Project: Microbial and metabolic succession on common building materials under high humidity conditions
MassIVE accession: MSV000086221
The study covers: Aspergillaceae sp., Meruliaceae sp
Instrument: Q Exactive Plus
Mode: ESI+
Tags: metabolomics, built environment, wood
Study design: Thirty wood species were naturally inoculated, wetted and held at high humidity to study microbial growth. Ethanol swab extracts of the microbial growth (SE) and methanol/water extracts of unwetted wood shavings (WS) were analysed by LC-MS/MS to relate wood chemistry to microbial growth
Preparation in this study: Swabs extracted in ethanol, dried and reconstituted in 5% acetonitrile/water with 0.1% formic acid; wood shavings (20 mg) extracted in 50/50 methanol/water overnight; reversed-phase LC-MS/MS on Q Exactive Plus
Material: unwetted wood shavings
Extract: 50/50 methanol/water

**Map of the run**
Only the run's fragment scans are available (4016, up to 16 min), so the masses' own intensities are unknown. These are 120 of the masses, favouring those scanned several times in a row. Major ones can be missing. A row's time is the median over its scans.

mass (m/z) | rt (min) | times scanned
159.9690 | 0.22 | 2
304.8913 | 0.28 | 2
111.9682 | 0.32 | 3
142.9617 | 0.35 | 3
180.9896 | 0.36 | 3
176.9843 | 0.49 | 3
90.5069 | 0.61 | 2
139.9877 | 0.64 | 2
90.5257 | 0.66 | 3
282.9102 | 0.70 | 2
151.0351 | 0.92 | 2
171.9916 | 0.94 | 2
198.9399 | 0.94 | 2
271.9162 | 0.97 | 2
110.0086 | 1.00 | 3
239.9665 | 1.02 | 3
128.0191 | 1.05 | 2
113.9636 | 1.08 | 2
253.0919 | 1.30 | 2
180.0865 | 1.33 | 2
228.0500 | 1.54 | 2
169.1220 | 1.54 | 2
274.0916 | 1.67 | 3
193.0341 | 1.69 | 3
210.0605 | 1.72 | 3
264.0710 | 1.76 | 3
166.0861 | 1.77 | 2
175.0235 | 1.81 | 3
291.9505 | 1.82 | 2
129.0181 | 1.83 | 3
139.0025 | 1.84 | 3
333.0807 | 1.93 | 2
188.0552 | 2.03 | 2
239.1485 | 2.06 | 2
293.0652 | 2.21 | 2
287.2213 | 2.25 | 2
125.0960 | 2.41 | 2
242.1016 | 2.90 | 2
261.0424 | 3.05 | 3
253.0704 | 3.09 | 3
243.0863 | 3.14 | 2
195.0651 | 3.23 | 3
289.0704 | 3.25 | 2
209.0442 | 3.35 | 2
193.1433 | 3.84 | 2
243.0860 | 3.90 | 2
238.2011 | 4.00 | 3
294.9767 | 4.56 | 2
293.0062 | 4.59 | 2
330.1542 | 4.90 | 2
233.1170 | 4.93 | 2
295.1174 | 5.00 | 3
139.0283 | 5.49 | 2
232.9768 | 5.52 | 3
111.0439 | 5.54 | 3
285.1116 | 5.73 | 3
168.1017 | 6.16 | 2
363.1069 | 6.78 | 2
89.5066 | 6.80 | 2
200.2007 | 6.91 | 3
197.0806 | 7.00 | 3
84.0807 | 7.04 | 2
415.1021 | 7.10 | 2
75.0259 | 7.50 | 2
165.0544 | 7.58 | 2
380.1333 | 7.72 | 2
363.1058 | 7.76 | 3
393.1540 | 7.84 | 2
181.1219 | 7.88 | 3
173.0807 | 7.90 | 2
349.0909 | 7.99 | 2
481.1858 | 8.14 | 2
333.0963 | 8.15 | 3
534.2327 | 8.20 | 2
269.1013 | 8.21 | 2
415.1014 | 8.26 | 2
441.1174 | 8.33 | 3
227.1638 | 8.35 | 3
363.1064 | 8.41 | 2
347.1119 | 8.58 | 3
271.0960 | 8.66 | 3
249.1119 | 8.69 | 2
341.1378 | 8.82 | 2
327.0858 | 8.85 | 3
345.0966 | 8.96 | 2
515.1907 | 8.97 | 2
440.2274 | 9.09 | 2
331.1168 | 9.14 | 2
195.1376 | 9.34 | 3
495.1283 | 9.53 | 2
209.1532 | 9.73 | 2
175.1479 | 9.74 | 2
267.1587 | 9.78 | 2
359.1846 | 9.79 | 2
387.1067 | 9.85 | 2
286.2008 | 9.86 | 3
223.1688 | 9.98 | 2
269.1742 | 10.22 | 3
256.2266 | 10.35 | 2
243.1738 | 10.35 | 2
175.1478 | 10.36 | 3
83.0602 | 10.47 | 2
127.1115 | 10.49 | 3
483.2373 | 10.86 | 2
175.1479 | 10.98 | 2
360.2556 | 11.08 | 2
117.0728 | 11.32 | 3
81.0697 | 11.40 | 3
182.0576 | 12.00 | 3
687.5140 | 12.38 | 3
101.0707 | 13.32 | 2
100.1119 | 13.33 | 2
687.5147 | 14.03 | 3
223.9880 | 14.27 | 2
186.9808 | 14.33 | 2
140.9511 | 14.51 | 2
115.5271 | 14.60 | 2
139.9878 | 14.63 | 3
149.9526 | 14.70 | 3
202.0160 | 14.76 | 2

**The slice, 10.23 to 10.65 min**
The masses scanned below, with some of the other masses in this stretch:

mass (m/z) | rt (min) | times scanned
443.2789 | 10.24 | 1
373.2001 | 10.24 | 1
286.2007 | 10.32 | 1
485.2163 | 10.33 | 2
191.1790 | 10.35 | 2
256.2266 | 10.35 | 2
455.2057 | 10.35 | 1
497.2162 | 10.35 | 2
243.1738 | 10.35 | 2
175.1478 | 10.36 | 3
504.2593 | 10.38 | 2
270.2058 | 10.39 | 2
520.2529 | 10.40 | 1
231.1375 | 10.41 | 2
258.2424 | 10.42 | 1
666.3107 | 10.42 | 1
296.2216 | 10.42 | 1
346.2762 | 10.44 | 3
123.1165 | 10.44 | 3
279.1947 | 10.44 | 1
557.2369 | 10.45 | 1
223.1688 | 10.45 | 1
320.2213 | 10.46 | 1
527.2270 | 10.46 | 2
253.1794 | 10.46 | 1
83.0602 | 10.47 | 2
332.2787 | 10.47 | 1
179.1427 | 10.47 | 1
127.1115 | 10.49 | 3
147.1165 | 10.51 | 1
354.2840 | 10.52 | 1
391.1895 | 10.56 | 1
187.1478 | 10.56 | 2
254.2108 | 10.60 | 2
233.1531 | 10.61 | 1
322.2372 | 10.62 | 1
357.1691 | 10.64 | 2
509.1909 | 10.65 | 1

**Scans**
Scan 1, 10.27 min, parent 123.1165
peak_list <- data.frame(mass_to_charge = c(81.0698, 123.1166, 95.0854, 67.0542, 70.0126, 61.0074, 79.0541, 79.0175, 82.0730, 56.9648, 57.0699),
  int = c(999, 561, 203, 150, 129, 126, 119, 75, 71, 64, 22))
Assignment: Composition C9H15+; not identified further. Estimated probability 1.00.
Peak formulas, by exact mass:
67.0542 C5H7+ (C4H8 lost)
79.0541 C6H7+ (C3H8 lost)
81.0698 C6H9+ (C3H6 lost)
95.0854 C7H11+ (C2H4 lost)
123.1166 C9H15+ precursor

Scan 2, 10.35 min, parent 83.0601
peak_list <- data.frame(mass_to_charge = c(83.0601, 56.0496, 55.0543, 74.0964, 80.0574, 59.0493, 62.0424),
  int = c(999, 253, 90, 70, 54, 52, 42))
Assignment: Likely formula C4H6N2 ([M+H]+, ion C4H7N2+).

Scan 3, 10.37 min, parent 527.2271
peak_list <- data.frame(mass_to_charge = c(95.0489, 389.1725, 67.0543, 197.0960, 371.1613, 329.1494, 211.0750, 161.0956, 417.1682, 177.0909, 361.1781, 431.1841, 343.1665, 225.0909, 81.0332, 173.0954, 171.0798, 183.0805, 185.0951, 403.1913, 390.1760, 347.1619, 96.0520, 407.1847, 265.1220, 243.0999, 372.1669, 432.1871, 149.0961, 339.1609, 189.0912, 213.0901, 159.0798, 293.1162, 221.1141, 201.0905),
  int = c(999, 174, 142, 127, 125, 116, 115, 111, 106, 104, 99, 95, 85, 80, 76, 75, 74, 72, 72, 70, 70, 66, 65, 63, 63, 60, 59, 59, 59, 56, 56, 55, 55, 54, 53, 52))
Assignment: Likely formula C29H34O9 ([M+H]+, ion C29H35O9+). Estimated probability 0.97.
Ranked candidates for C29H34O9 [M+H]+:
Khayalenoid E, COC(=O)C(OC(C)=O)C1C(C)(C)C(=O)C2C=C3C4CC(=O)OC(c5ccoc5)C4(C)CCC3C1(C)C2=O 7%
Sundarbanxylogranin B, COC(=O)CC1C(C)(C)C(OC(C)=O)C2C(=O)C1(C)C1CCC3(C)C(=CC(=O)OC3c3ccoc3)C13OC23 4%
Swietmanin H, COC(=O)CC1C(C)(C)C(OC(C)=O)C2(O)C=C3C4=CC(=O)OC(c5ccoc5)C4(C)CCC3C1(C)C2=O 4%
something else 85%
Peak formulas, by exact mass:
67.0543 C5H7+
81.0332 C5H5O+
95.0489 C6H7O+
149.0961 C10H13O+
159.0798 C11H11O+
161.0956 C11H13O+
171.0798 C12H11O+
173.0954 C12H13O+
177.0909 C11H13O2+
183.0805 C13H11O+
185.0951 C13H13O+
189.0912 C12H13O2+
197.0960 C14H13O+
201.0905 C13H13O2+
211.0750 C14H11O2+
213.0901 C14H13O2+
225.0909 C15H13O2+
265.1220 C18H17O2+
293.1162 C19H17O3+
361.1781 C24H25O3+
403.1913 C26H27O4+
407.1847 C25H27O5+
417.1682 C26H25O5+
431.1841 C27H27O5+

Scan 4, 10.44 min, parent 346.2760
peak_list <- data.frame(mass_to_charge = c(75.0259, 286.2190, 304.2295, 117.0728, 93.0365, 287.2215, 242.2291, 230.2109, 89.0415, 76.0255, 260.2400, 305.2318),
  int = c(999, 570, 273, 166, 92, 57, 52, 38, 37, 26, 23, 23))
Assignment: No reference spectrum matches. Formula candidates: C19H40NO2S+ 0.75. If right, neutral C19H39NO2S, [M+H]+. If C19H40NO2S+: fragment formulas: 304.2295 C16H34NO2S+, 286.2190 C16H32NOS+, 117.0728 C6H13S+, 93.0365 C3H9OS+, 75.0259 C3H7S+. Precursor loses C3H6 to 304.2295.

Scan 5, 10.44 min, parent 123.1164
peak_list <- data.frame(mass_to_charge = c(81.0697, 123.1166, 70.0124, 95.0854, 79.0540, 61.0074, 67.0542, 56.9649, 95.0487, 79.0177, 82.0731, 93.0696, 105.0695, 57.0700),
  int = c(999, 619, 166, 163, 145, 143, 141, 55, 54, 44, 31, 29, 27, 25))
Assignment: Composition C9H15+; not identified further. A better scan would help confirm this. Estimated probability 0.95.
Peak formulas, by exact mass:
67.0542 C5H7+ (C4H8 lost)
79.0540 C6H7+ (C3H8 lost)
81.0697 C6H9+ (C3H6 lost)
95.0854 C7H11+ (C2H4 lost)
123.1166 C9H15+ precursor

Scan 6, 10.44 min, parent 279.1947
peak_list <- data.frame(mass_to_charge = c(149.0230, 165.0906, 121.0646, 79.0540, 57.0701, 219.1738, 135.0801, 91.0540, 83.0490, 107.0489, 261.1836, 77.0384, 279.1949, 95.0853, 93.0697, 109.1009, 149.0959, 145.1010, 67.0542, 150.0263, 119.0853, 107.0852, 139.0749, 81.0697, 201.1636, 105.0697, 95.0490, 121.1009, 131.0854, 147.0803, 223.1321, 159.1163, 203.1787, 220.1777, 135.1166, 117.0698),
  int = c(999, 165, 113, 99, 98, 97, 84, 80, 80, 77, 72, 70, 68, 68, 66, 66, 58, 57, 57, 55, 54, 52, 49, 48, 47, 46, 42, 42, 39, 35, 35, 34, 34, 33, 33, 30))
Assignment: Composition C17H27O3+; not identified further.

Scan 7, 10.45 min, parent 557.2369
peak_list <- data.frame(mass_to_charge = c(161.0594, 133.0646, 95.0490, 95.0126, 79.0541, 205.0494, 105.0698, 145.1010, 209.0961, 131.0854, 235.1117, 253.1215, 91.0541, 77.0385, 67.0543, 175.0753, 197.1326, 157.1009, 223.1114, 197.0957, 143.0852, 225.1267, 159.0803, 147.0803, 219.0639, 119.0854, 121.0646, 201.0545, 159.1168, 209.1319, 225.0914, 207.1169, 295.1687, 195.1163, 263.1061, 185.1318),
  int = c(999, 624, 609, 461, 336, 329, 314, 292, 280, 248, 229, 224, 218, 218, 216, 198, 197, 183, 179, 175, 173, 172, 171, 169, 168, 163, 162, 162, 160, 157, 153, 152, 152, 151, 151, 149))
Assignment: Composition C30H37O10+; not identified further. Estimated probability 1.00.
Peak formulas, by exact mass:
67.0543 C5H7+
77.0385 C6H5+
79.0541 C6H7+
91.0541 C7H7+
95.0126 C5H3O2+
95.0490 C6H7O+
105.0698 C8H9+
119.0854 C9H11+
121.0646 C8H9O+
131.0854 C10H11+
133.0646 C9H9O+
143.0852 C11H11+
145.1010 C11H13+
147.0803 C10H11O+
157.1009 C12H13+
159.0803 C11H11O+
159.1168 C12H15+
161.0594 C10H9O2+
175.0753 C11H11O2+
185.1318 C14H17+
195.1163 C15H15+
197.0957 C14H13O+
197.1326 C15H17+
201.0545 C12H9O3+
205.0494 C11H9O4+
207.1169 C16H15+
209.0961 C15H13O+
209.1319 C16H17+
219.0639 C12H11O4+
223.1114 C16H15O+
225.0914 C15H13O2+
225.1267 C16H17O+
235.1117 C17H15O+
253.1215 C17H17O2+
263.1061 C18H15O2+
295.1687 C20H23O2+

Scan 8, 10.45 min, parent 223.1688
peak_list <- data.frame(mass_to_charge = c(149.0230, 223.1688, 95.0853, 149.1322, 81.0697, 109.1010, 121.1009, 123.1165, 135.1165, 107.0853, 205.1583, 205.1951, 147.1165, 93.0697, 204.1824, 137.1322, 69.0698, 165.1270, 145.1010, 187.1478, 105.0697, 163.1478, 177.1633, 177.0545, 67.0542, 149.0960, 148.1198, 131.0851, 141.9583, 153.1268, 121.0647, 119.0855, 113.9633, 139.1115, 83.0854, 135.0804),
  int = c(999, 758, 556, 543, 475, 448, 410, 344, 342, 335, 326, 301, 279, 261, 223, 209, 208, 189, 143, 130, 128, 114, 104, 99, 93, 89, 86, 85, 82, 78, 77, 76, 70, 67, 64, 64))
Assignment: Composition C14H23O2+; not identified further. Estimated probability 0.99.
Peak formulas, by exact mass:
67.0542 C5H7+
69.0698 C5H9+
81.0697 C6H9+
83.0854 C6H11+
93.0697 C7H9+
95.0853 C7H11+
105.0697 C8H9+
107.0853 C8H11+
109.1010 C8H13+
119.0855 C9H11+
121.0647 C8H9O+
121.1009 C9H13+
123.1165 C9H15+
135.0804 C9H11O+ (C5H12O lost)
135.1165 C10H15+ (C4H8O2 lost)
137.1322 C10H17+ (C4H6O2 lost)
139.1115 C9H15O+ (C5H8O lost)
145.1010 C11H13+
147.1165 C11H15+ (C3H8O2 lost)
149.0960 C10H13O+ (C4H10O lost)
149.1322 C11H17+ (C3H6O2 lost)
153.1268 C10H17O+ (C4H6O lost)
163.1478 C12H19+ (C2H4O2 lost)
165.1270 C11H17O+ (C3H6O lost)
177.1633 C13H21+ (CH2O2 lost)
187.1478 C14H19+ (2 H2O lost)
205.1583 C14H21O+ (H2O lost)
223.1688 C14H23O2+ precursor

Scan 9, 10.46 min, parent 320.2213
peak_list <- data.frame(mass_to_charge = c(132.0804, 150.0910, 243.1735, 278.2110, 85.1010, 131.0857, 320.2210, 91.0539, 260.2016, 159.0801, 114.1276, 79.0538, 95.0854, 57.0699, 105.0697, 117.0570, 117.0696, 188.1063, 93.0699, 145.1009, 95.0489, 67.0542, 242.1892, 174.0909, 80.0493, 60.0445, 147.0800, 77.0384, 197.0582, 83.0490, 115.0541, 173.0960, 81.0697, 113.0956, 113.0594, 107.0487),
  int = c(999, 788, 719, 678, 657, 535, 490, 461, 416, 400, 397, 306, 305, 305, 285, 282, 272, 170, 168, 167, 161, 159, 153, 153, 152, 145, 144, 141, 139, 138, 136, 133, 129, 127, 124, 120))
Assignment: Composition C19H30NO3+; not identified further. Estimated probability 0.98.
Peak formulas, by exact mass:
57.0699 C4H9+
60.0445 C2H6NO+
67.0542 C5H7+
77.0384 C6H5+
79.0538 C6H7+
80.0493 C5H6N+
81.0697 C6H9+
83.0490 C5H7O+
85.1010 C6H13+
91.0539 C7H7+
93.0699 C7H9+
95.0489 C6H7O+
95.0854 C7H11+
105.0697 C8H9+
107.0487 C7H7O+
113.0594 C6H9O2+
113.0956 C7H13O+
114.1276 C7H16N+
115.0541 C9H7+
117.0570 C8H7N+•
117.0696 C9H9+
131.0857 C10H11+
132.0804 C9H10N+
145.1009 C11H13+
147.0800 C10H11O+
150.0910 C9H12NO+
159.0801 C11H11O+
173.0960 C12H13O+
174.0909 C11H12NO+
188.1063 C12H14NO+
242.1892 C17H24N+ (C2H6O3 lost)
243.1735 C17H23O+ (C2H7NO2 lost)
278.2110 C17H28NO2+ (C2H2O lost)
320.2210 C19H30NO3+ precursor

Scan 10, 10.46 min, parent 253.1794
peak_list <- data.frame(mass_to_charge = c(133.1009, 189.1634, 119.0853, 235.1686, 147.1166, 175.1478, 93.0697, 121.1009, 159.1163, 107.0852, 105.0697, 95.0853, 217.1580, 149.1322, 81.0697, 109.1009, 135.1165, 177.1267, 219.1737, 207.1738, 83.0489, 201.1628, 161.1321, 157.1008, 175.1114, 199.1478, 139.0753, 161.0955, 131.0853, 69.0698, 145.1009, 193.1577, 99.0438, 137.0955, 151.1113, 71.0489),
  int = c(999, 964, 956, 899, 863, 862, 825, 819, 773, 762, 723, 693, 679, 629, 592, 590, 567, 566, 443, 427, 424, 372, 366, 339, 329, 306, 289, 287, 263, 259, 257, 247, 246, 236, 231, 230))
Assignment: Likely formula C15H24O3 ([M+H]+, ion C15H25O3+). Estimated probability 0.86.
Peak formulas, by exact mass:
69.0698 C5H9+
71.0489 C4H7O+
81.0697 C6H9+
83.0489 C5H7O+
93.0697 C7H9+
95.0853 C7H11+
99.0438 C5H7O2+
105.0697 C8H9+
107.0852 C8H11+
109.1009 C8H13+
119.0853 C9H11+
121.1009 C9H13+
131.0853 C10H11+
133.1009 C10H13+
135.1165 C10H15+
137.0955 C9H13O+
139.0753 C8H11O2+
147.1166 C11H15+
149.1322 C11H17+
151.1113 C10H15O+
157.1008 C12H13+
159.1163 C12H15+
161.1321 C12H17+ (C3H8O3 lost)
175.1114 C12H15O+
175.1478 C13H19+ (C2H6O3 lost)
177.1267 C12H17O+ (C3H8O2 lost)
189.1634 C14H21+ (CH2O2 + H2O lost)
193.1577 C13H21O+ (C2H4O2 lost)
199.1478 C15H19+ (3 H2O lost)
207.1738 C14H23O+ (CH2O2 lost)
217.1580 C15H21O+ (2 H2O lost)
235.1686 C15H23O2+ (H2O lost)

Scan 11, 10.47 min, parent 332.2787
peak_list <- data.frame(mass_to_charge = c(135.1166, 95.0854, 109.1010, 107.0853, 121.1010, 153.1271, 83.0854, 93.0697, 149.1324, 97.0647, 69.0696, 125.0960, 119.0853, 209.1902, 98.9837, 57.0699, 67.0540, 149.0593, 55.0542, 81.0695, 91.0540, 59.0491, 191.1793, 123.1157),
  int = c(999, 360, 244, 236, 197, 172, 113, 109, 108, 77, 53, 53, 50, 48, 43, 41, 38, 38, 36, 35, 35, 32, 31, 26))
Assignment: Likely formula C18H34O4 ([M+NH4]+, ion C18H38NO4+). Estimated probability 0.88.
Ranked candidates for C18H34O4 [M+NH4]+:
CC(C)CC(C)(C#CC(C)(CC(C)C)OCCO)OCCO 29%
something else 71%
Peak formulas, by exact mass:
57.0699 C4H9+
69.0696 C5H9+
83.0854 C6H11+
93.0697 C7H9+
95.0854 C7H11+
97.0647 C6H9O+
107.0853 C8H11+
109.1010 C8H13+
119.0853 C9H11+
121.1010 C9H13+
125.0960 C8H13O+
135.1166 C10H15+
149.1324 C11H17+
153.1271 C10H17O+

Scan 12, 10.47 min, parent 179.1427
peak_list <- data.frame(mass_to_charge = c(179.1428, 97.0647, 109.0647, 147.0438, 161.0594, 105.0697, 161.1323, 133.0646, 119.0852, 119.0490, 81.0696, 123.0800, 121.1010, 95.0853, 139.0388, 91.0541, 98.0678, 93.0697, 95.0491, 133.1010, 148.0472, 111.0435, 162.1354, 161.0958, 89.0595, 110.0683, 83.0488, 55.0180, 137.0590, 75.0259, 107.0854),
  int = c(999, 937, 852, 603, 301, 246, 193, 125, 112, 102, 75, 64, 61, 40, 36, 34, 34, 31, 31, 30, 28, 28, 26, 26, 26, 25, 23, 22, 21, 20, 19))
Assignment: Likely formula C12H18O ([M+H]+, ion C12H19O+). Estimated probability 0.82. Likely class: Organooxygen compounds.
Ranked candidates for C12H18O [M+H]+:
8,8a-dimethyl-1,3,5,6,7,8-hexahydronaphthalen-2-one, CC1CCCC2=CCC(=O)CC21C 4%
4a,5-dimethyl-3,4,5,6,7,8-hexahydronaphthalen-2-one, CC1CCCC2=CC(=O)CCC21C 4%
4a,8-Dimethyl-4,4a,5,6,7,8-hexahydro-3H-, CC1CCCC2(C)CCC(=O)C=C12 4%
2,2,7a-trimethyl-1,3,6,7-tetrahydroinden-5-one, CC1(C)CC2=CC(=O)CCC2(C)C1 4%
something else 84%
Peak formulas, by exact mass:
81.0696 C6H9+ (C6H10O lost)
95.0853 C7H11+ (C5H8O lost)
97.0647 C6H9O+ (C6H10 lost)
105.0697 C8H9+ (C4H10O lost)
109.0647 C7H9O+ (C5H10 lost)
119.0852 C9H11+ (C3H8O lost)
121.1010 C9H13+ (C3H6O lost)
123.0800 C8H11O+ (C4H8 lost)
161.1323 C12H17+ (H2O lost)
179.1428 C12H19O+ precursor

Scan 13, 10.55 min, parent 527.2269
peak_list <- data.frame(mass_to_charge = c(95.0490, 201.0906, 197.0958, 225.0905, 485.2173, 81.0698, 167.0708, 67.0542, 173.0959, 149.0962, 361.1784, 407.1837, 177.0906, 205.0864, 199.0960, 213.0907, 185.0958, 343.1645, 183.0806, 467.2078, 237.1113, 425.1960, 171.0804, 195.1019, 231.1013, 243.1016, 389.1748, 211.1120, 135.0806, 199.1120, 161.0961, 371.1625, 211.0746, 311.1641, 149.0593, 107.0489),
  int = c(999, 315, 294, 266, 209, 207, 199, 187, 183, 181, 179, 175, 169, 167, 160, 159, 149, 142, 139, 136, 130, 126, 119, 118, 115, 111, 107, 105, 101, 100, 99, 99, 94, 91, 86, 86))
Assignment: Best ion formula, uncertain: C29H35O9+. Estimated probability 0.90.
Ranked candidates for C29H34O9 [M+H]+:
Khayalenoid E, COC(=O)C(OC(C)=O)C1C(C)(C)C(=O)C2C=C3C4CC(=O)OC(c5ccoc5)C4(C)CCC3C1(C)C2=O 19%
COC(=O)C(OC(C)=O)C1C(C)(C)C(=O)C2CC3=C4CC(=O)OC(c5ccoc5)C4(C)CCC3C1(C)C2=O 14%
Swietmanin H, COC(=O)CC1C(C)(C)C(OC(C)=O)C2(O)C=C3C4=CC(=O)OC(c5ccoc5)C4(C)CCC3C1(C)C2=O 4%
something else 63%
Peak formulas, by exact mass:
67.0542 C5H7+
81.0698 C6H9+
95.0490 C6H7O+
107.0489 C7H7O+
135.0806 C9H11O+
149.0593 C9H9O2+
149.0962 C10H13O+
161.0961 C11H13O+
167.0708 C9H11O3+
171.0804 C12H11O+
173.0959 C12H13O+
177.0906 C11H13O2+
183.0806 C13H11O+
185.0958 C13H13O+
195.1019 C11H15O3+
197.0958 C14H13O+
199.0960 C10H15O4+
199.1120 C14H15O+
201.0906 C13H13O2+
205.0864 C12H13O3+
211.0746 C14H11O2+
211.1120 C15H15O+
213.0907 C14H13O2+
225.0905 C15H13O2+
231.1013 C14H15O3+
237.1113 C13H17O4+
243.1016 C15H15O3+
311.1641 C20H23O3+
361.1784 C24H25O3+
389.1748 C25H25O4+
407.1837 C25H27O5+
425.1960 C25H29O6+
485.2173 C27H33O8+ (C2H2O lost)

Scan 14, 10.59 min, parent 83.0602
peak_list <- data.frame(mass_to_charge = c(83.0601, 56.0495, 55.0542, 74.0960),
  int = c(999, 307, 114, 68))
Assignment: Likely formula C4H6N2 ([M+H]+, ion C4H7N2+). Estimated probability 0.97.
Ranked candidates for C4H6N2 [M+H]+:
Fomepizole, Cc1cn[nH]c1 38%
4-methylimidazole, Cc1cnc[nH]1 7%
something else 55%
Peak formulas, by exact mass:
56.0495 C3H6N+ (HCN lost)
83.0601 C4H7N2+ precursor

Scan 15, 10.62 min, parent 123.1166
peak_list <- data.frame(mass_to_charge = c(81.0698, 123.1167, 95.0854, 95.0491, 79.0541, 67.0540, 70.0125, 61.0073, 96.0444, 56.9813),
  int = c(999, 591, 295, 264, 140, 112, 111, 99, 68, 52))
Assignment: Composition C9H15+; not identified further. Estimated probability 1.00.
Peak formulas, by exact mass:
67.0540 C5H7+ (C4H8 lost)
79.0541 C6H7+ (C3H8 lost)
81.0698 C6H9+ (C3H6 lost)
95.0854 C7H11+ (C2H4 lost)
123.1167 C9H15+ precursor

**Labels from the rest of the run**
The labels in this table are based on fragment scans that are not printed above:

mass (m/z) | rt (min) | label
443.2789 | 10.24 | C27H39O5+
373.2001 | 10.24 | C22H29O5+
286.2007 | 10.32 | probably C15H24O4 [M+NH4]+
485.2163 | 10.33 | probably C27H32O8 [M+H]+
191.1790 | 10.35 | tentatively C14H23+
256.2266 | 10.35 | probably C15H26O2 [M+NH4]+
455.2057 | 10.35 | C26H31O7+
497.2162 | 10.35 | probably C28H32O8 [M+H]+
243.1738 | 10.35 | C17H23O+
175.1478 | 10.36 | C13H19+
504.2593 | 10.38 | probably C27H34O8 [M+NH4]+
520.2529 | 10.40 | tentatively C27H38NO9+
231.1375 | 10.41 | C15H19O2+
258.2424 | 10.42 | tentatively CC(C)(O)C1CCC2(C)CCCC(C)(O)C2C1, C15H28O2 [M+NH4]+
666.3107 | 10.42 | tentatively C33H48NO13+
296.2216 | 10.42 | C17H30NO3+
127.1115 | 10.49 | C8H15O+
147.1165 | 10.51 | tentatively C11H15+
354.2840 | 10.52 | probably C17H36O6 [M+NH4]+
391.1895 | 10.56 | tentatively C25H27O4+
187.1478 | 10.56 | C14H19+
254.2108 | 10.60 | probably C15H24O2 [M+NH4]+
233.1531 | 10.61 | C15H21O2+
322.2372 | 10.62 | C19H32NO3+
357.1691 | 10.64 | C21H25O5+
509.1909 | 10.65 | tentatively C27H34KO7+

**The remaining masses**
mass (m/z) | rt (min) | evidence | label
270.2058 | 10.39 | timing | probably [M+NH4]+ of the molecule that gives 253.1794 (C15H24O3)
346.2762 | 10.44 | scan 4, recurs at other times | not assigned (perhaps background, or a peak's tail)
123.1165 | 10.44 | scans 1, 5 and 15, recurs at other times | C9H15+ (perhaps background, or a peak's tail)
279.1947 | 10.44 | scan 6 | probably C17H27O3+
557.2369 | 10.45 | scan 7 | C30H37O10+
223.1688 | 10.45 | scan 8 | C14H23O2+
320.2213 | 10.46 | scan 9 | C19H30NO3+
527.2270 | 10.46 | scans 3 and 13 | probably C29H34O9 [M+H]+
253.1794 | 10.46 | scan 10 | probably C15H24O3 [M+H]+
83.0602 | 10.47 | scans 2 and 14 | probably C4H6N2 [M+H]+
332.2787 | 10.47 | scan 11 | probably C18H34O4 [M+NH4]+
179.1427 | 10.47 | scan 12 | probably C12H18O [M+H]+

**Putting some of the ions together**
- At 10.46 min, 2 masses probably come from one molecule, C15H24O3: 253.1794 [M+H]+ and 270.2058 [M+NH4]+.